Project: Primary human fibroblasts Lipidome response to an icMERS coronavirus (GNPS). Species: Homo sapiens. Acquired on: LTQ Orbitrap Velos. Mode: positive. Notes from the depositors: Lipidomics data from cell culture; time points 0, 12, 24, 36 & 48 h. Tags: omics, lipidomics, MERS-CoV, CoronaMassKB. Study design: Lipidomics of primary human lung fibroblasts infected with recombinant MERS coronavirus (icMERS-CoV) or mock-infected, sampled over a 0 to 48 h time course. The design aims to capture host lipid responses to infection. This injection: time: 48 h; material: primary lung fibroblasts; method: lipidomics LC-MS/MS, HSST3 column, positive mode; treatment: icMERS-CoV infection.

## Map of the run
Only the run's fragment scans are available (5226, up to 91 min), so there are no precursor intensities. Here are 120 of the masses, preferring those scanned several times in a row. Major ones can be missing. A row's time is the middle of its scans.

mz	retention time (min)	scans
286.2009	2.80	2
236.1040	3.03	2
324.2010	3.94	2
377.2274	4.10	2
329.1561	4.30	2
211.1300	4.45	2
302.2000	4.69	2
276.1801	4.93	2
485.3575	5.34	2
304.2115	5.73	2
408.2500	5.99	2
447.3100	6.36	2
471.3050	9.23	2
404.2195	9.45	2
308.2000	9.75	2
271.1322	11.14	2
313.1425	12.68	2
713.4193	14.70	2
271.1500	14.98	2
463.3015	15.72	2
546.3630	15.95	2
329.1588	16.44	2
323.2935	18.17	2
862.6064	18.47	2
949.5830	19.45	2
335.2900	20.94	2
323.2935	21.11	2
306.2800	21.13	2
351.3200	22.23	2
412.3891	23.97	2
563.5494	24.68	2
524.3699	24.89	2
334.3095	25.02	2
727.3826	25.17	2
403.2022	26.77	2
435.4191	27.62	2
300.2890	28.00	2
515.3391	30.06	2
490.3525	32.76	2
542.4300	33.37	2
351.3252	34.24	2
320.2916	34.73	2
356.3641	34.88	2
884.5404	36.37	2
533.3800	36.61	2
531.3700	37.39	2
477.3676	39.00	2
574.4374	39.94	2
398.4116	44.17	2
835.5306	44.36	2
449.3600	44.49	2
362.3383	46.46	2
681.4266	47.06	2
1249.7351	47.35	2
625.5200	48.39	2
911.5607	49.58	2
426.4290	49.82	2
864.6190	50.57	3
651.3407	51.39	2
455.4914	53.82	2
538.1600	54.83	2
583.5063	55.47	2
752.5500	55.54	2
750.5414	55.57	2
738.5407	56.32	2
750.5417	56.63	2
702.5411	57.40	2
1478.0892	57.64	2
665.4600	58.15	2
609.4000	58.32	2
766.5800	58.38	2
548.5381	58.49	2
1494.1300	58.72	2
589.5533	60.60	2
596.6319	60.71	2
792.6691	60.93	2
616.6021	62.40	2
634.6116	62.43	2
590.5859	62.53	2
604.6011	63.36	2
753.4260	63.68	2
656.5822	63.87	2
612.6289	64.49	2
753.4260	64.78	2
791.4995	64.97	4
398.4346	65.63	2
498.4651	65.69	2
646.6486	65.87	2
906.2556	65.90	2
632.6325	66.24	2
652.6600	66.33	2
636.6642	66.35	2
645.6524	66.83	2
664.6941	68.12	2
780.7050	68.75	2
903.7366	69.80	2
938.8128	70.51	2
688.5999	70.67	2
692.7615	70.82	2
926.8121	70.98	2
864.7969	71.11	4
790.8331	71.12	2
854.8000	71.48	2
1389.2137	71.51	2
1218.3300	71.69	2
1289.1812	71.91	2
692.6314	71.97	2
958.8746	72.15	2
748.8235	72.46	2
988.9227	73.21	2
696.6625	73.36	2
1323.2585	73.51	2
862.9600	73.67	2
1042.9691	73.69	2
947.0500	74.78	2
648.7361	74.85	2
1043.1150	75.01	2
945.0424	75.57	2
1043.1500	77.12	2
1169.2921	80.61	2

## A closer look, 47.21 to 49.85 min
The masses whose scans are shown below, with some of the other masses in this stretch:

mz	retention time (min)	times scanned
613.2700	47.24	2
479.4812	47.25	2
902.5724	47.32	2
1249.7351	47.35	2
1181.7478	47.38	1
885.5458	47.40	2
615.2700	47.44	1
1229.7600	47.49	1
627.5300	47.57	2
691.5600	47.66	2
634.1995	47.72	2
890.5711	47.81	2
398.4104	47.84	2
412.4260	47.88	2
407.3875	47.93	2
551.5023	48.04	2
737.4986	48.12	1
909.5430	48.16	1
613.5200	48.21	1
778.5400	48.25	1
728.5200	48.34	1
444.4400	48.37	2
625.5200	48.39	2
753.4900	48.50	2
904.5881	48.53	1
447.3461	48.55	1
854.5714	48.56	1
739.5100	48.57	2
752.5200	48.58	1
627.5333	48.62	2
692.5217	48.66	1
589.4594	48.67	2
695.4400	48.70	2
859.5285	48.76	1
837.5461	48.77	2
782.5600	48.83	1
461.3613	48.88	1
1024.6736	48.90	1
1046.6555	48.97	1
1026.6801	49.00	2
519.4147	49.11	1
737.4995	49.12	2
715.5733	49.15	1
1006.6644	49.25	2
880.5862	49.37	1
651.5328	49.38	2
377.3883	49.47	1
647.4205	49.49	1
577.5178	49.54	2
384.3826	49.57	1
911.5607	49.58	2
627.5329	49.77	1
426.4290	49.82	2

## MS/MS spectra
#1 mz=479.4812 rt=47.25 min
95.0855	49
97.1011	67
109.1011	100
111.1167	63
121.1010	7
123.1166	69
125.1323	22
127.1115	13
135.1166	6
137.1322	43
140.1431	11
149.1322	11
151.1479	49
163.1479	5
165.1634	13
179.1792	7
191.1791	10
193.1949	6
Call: A weak lead: FA 32:1, C32H62O2, [M+H]+. This scan alone may not settle the call.
Annotated peaks:
- 95.0855 C7H11+
- 97.1011 C7H13+
- 109.1011 C8H13+
- 111.1167 C8H15+
- 121.1010 C9H13+
- 123.1166 C9H15+
- 125.1323 C9H17+
- 127.1115 C8H15O+
- 135.1166 C10H15+
- 137.1322 C10H17+
- 149.1322 C11H17+
- 151.1479 C11H19+
- 163.1479 C12H19+
- 165.1634 C12H21+
- 179.1792 C13H23+
- 191.1791 C14H23+
- 193.1949 C14H25+

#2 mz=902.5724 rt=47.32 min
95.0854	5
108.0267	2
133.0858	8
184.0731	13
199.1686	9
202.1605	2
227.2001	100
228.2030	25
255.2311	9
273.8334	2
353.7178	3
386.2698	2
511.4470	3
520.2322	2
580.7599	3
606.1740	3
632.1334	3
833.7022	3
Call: A weak lead: PI 38:5, C47H81O13P, [M+NH4]+. This ion alone may not settle the call.
Annotated peaks:
- 95.0854 C7H11+
- 184.0731 C5H15NO4P+
- 199.1686 C12H23O2+
- 227.2001 C14H27O2+
- 255.2311 C16H31O2+

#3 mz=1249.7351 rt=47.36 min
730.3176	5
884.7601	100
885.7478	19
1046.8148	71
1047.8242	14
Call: Tentatively CCCCCCCCCCCCCC=CC(O)C(COC1OC(CO)C(OC2OC(CO)C(OC3OC(CO)C(O)C(O)C3NC(C)=O)C(OC3OC(CO)C(O)C(O)C3O)C2O)C(O)C1O)NC(=O)CCCCCCCCCCCCCCC or a related isomer (C60H110N2O23, [M+Na]+). Likely class: Sphingolipids. This scan alone may not settle the call.

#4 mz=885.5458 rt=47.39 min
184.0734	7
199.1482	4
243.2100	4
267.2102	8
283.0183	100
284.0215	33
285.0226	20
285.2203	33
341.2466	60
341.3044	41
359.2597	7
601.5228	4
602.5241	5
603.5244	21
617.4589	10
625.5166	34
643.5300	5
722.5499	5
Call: Ion formula C47H82O13P+; adduct and structure open. Likely class: Glycerophospholipids.
Annotated peaks:
- 199.1482 C15H19+
- 243.2100 C18H27+
- 267.2102 C20H27+
- 285.2203 C20H29O+
- 341.3044 C21H41O3+
- 617.4589 C34H65O9+
- 643.5300 C41H71O5+

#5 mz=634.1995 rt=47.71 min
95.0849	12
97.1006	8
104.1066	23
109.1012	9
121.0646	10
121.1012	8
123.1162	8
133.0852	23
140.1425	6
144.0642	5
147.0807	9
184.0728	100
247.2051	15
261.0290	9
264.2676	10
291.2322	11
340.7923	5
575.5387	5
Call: Fragments with one fitting formula: 140.1425 C9H18N+, 123.1162 C9H15+, 121.1012 C9H13+, 109.1012 C8H13+, 104.1066 C5H14NO+, 97.1006 C7H13+, 95.0849 C7H11+.

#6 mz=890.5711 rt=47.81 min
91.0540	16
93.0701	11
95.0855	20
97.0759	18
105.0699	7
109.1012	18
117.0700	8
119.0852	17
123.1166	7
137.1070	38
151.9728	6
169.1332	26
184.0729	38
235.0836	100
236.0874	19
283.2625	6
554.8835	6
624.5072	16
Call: Fragments with one fitting formula: 137.1070 C8H13N2+, 123.1166 C9H15+, 119.0852 C9H11+, 117.0700 C9H9+, 109.1012 C8H13+, 105.0699 C8H9+, 97.0759 C5H9N2+, 95.0855 C7H11+, 93.0701 C7H9+, 91.0540 C7H7+.

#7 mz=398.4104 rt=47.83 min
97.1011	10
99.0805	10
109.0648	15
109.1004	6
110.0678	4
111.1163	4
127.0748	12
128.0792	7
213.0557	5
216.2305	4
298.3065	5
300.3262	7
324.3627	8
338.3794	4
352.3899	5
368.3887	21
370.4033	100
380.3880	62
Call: Fragments with one fitting formula: 109.1004 C8H13+, 109.0648 C7H9O+, 99.0805 C6H11O+, 97.1011 C7H13+.

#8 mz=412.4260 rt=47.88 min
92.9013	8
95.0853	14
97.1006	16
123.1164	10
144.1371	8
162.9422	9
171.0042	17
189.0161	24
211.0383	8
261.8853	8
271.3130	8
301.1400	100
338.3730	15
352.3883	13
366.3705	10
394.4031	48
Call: Fragments with one fitting formula: 123.1164 C9H15+, 97.1006 C7H13+, 95.0853 C7H11+.

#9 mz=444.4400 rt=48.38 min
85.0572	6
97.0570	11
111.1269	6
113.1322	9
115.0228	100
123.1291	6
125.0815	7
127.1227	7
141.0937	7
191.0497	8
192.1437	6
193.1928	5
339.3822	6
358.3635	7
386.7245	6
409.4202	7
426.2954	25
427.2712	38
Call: Ion formula probably C27H58NO3+. Much of the strong signal is not assigned to this ion.

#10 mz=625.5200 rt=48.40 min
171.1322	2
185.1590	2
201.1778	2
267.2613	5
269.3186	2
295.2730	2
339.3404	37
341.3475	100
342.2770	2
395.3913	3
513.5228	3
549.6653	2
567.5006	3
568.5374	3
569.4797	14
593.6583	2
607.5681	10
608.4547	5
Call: Ion formula C41H69O4+; adduct and structure open. This scan alone may not settle the call. Much of the strong signal is not assigned to this ion.

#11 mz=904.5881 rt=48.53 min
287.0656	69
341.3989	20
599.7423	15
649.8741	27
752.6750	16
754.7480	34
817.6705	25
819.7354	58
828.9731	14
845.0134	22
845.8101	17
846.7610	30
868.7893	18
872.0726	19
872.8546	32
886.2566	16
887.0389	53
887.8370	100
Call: Ion formula probably C47H87NO13P+. Much of the strong signal is not assigned to this ion.

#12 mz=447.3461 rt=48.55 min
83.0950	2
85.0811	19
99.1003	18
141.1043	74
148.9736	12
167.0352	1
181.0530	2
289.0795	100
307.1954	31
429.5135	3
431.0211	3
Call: Ion formula probably C28H47O4+. Much of the strong signal is not assigned to this ion.

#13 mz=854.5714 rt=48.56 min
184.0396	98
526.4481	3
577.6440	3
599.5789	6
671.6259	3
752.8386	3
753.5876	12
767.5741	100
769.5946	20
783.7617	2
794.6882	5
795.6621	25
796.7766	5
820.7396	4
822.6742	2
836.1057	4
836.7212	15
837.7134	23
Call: A weak lead: PC 42:9;O, C50H82NO9P, [M+H-H2O]+. This scan alone may not settle the call.
Annotated peaks:
- 184.0396 C11H6NO2+
- 767.5741 C48H80O5P+

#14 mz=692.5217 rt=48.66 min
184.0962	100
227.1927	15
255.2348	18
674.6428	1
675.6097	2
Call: Ion formula probably C37H75NO8P+. Likely class: Glycerophospholipids.
Annotated peaks:
- 184.0962 C9H14NO3+

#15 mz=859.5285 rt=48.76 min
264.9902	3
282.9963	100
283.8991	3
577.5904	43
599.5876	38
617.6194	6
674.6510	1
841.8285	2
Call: Ion formula probably C43H81NaO13P+. This scan alone may not settle the call.
Annotated peaks:
- 577.5904 C39H77O2+

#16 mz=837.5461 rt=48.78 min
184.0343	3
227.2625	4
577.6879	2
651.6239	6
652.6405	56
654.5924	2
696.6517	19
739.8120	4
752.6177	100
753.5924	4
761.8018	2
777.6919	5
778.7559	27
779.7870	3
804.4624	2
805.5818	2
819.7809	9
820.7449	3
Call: Ion formula probably C43H82O13P+. This ion alone may not settle the call. Much of the strong signal is not assigned to this ion.

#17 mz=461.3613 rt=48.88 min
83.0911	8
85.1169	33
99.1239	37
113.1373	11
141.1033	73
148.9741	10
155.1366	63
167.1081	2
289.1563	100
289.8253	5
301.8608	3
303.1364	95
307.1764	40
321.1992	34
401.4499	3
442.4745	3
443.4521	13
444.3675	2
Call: Ion formula C29H49O4+; adduct and structure open. This scan alone may not settle the call. Much of the strong signal is not assigned to this ion.

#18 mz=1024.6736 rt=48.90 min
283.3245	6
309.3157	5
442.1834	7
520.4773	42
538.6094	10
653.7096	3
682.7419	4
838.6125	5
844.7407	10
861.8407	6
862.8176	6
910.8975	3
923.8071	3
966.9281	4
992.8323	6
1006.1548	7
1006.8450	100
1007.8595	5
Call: Ion formula probably C52H98NO18+. This ion alone may not settle the call. Much of the strong signal is not assigned to this ion.

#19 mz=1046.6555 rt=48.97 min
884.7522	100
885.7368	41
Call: Ion formula probably C52H97NNaO18+. This scan alone may not settle the call.

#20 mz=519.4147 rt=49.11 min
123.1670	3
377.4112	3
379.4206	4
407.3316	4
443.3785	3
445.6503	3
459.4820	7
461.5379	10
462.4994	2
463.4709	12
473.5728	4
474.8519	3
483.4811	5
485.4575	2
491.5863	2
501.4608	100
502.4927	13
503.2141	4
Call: Ion formula probably C31H55N2O4+. This scan alone may not settle the call. Much of the strong signal is not assigned to this ion.

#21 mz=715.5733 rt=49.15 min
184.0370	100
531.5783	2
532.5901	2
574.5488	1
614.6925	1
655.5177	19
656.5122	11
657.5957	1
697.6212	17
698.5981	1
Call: Ion formula probably C40H80N2O6P+.
Annotated peaks:
- 184.0370 C4H11NO5P+
- 655.5177 C37H72N2O5P+

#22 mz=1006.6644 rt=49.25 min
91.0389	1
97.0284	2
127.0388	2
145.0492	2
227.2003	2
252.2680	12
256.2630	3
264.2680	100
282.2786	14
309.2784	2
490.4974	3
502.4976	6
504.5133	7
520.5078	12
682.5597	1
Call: C52H96NO17+; most likely C52H97NO18 as [M+H-H2O]+. No structure assigned. Likely class: Sphingolipids.
Annotated peaks:
- 252.2680 C17H34N+
- 264.2680 C18H34N+
- 282.2786 C18H36NO+
- 502.4976 C34H64NO+
- 504.5133 C34H66NO+
Structure candidates for C52H97NO18 [M+H-H2O]+, most likely first:
- CCCCCCCCCCCCCC=CC(O)C(COC1OC(CO)C(OC2OC(CO)C(OC3OC(CO)C(O)C(O)C3O)C(O)C2O)C(O)C1O)NC(=O)CCCCCCCCCCCCCCC 0.24
- iGb3Cer d18:1/16:0, CCCCCCCCCCCCCC=CC(O)C(COC1OC(CO)C(OC2OC(CO)C(O)C(OC3OC(CO)C(O)C(O)C3O)C2O)C(O)C1O)NC(=O)CCCCCCCCCCCCCCC 0.06
- CCCCCCCCCCCCCC=CC(O)C(COC1OC(COC2OC(COC3OC(CO)C(O)C(O)C3O)C(O)C(O)C2O)C(O)C(O)C1O)NC(=O)CCCCCCCCCCCCCCC 0.04
- something else 0.66

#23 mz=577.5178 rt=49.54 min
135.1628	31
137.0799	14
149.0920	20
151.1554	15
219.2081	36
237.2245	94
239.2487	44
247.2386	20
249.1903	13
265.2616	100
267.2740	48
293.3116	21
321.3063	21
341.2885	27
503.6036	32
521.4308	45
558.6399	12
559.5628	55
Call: Ion formula probably C37H69O4+. Much of the strong signal is not assigned to this ion.

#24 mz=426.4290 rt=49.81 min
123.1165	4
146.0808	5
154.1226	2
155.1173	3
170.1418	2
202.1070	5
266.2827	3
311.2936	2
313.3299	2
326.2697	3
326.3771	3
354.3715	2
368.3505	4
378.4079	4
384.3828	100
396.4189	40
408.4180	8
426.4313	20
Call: Ion formula C27H56NO2+; adduct and structure open.
Annotated peaks:
- 368.3505 C23H46NO2+
- 378.4079 C26H52N+
- 384.3828 C24H50NO2+
- 396.4189 C26H54NO+
- 408.4180 C27H54NO+
- 426.4313 precursor

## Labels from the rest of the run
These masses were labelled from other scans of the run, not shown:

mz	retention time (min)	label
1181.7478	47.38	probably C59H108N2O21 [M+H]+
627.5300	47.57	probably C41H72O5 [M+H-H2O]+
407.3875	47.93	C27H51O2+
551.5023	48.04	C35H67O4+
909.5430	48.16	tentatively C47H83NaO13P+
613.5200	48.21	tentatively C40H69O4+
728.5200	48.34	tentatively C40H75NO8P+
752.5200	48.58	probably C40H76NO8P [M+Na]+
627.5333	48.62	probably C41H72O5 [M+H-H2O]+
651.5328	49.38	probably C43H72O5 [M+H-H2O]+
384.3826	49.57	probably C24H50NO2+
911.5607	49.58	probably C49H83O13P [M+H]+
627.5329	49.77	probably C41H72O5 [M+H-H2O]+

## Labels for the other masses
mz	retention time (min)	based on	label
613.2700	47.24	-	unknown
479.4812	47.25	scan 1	tentatively FA 32:1, C32H62O2 [M+H]+
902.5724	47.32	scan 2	tentatively PI 38:5, C47H81O13P [M+NH4]+
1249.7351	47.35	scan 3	tentatively CCCCCCCCCCCCCC=CC(O)C(COC1OC(CO)C(OC2OC(CO)C(OC3OC(CO)C(O)C(O)C3NC(C)=O)C(OC3OC(CO)C(O)C(O)C3O)C2O)C(O)C1O)NC(=O)CCCCCCCCCCCCCCC or an isomer, C60H110N2O23 [M+Na]+
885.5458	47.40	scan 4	C47H82O13P+
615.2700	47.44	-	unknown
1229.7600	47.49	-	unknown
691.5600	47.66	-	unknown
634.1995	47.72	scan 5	unknown
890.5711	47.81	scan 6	unknown
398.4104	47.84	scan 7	unknown
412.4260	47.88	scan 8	unknown
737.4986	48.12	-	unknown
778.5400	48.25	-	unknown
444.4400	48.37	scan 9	tentatively C27H58NO3+ (the spectrum may be mixed)
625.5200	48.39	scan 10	probably C41H69O4+ (the spectrum may be mixed)
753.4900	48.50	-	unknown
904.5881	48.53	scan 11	tentatively C47H87NO13P+ (the spectrum may be mixed)
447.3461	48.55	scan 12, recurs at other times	tentatively C28H47O4+ (the spectrum may be mixed) (perhaps background, or a peak's tail)
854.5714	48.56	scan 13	tentatively PC 42:9;O, C50H82NO9P [M+H-H2O]+
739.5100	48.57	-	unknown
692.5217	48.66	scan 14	tentatively C37H75NO8P+
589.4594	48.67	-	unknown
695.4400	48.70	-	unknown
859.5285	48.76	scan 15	tentatively C43H81NaO13P+
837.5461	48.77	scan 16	tentatively C43H82O13P+ (the spectrum may be mixed)
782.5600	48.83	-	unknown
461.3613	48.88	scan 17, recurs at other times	probably C29H49O4+ (the spectrum may be mixed) (perhaps background, or a peak's tail)
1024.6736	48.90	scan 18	tentatively C52H98NO18+ (the spectrum may be mixed)
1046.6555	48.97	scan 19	tentatively C52H97NNaO18+
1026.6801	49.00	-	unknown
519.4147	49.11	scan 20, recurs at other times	tentatively C31H55N2O4+ (the spectrum may be mixed) (perhaps background, or a peak's tail)
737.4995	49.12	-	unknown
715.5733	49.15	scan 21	tentatively C40H80N2O6P+
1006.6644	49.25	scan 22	probably C52H97NO18 [M+H-H2O]+
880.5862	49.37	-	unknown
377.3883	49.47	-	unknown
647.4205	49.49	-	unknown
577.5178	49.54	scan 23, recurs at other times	tentatively C37H69O4+ (the spectrum may be mixed) (perhaps background, or a peak's tail)
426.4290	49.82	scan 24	C27H56NO2+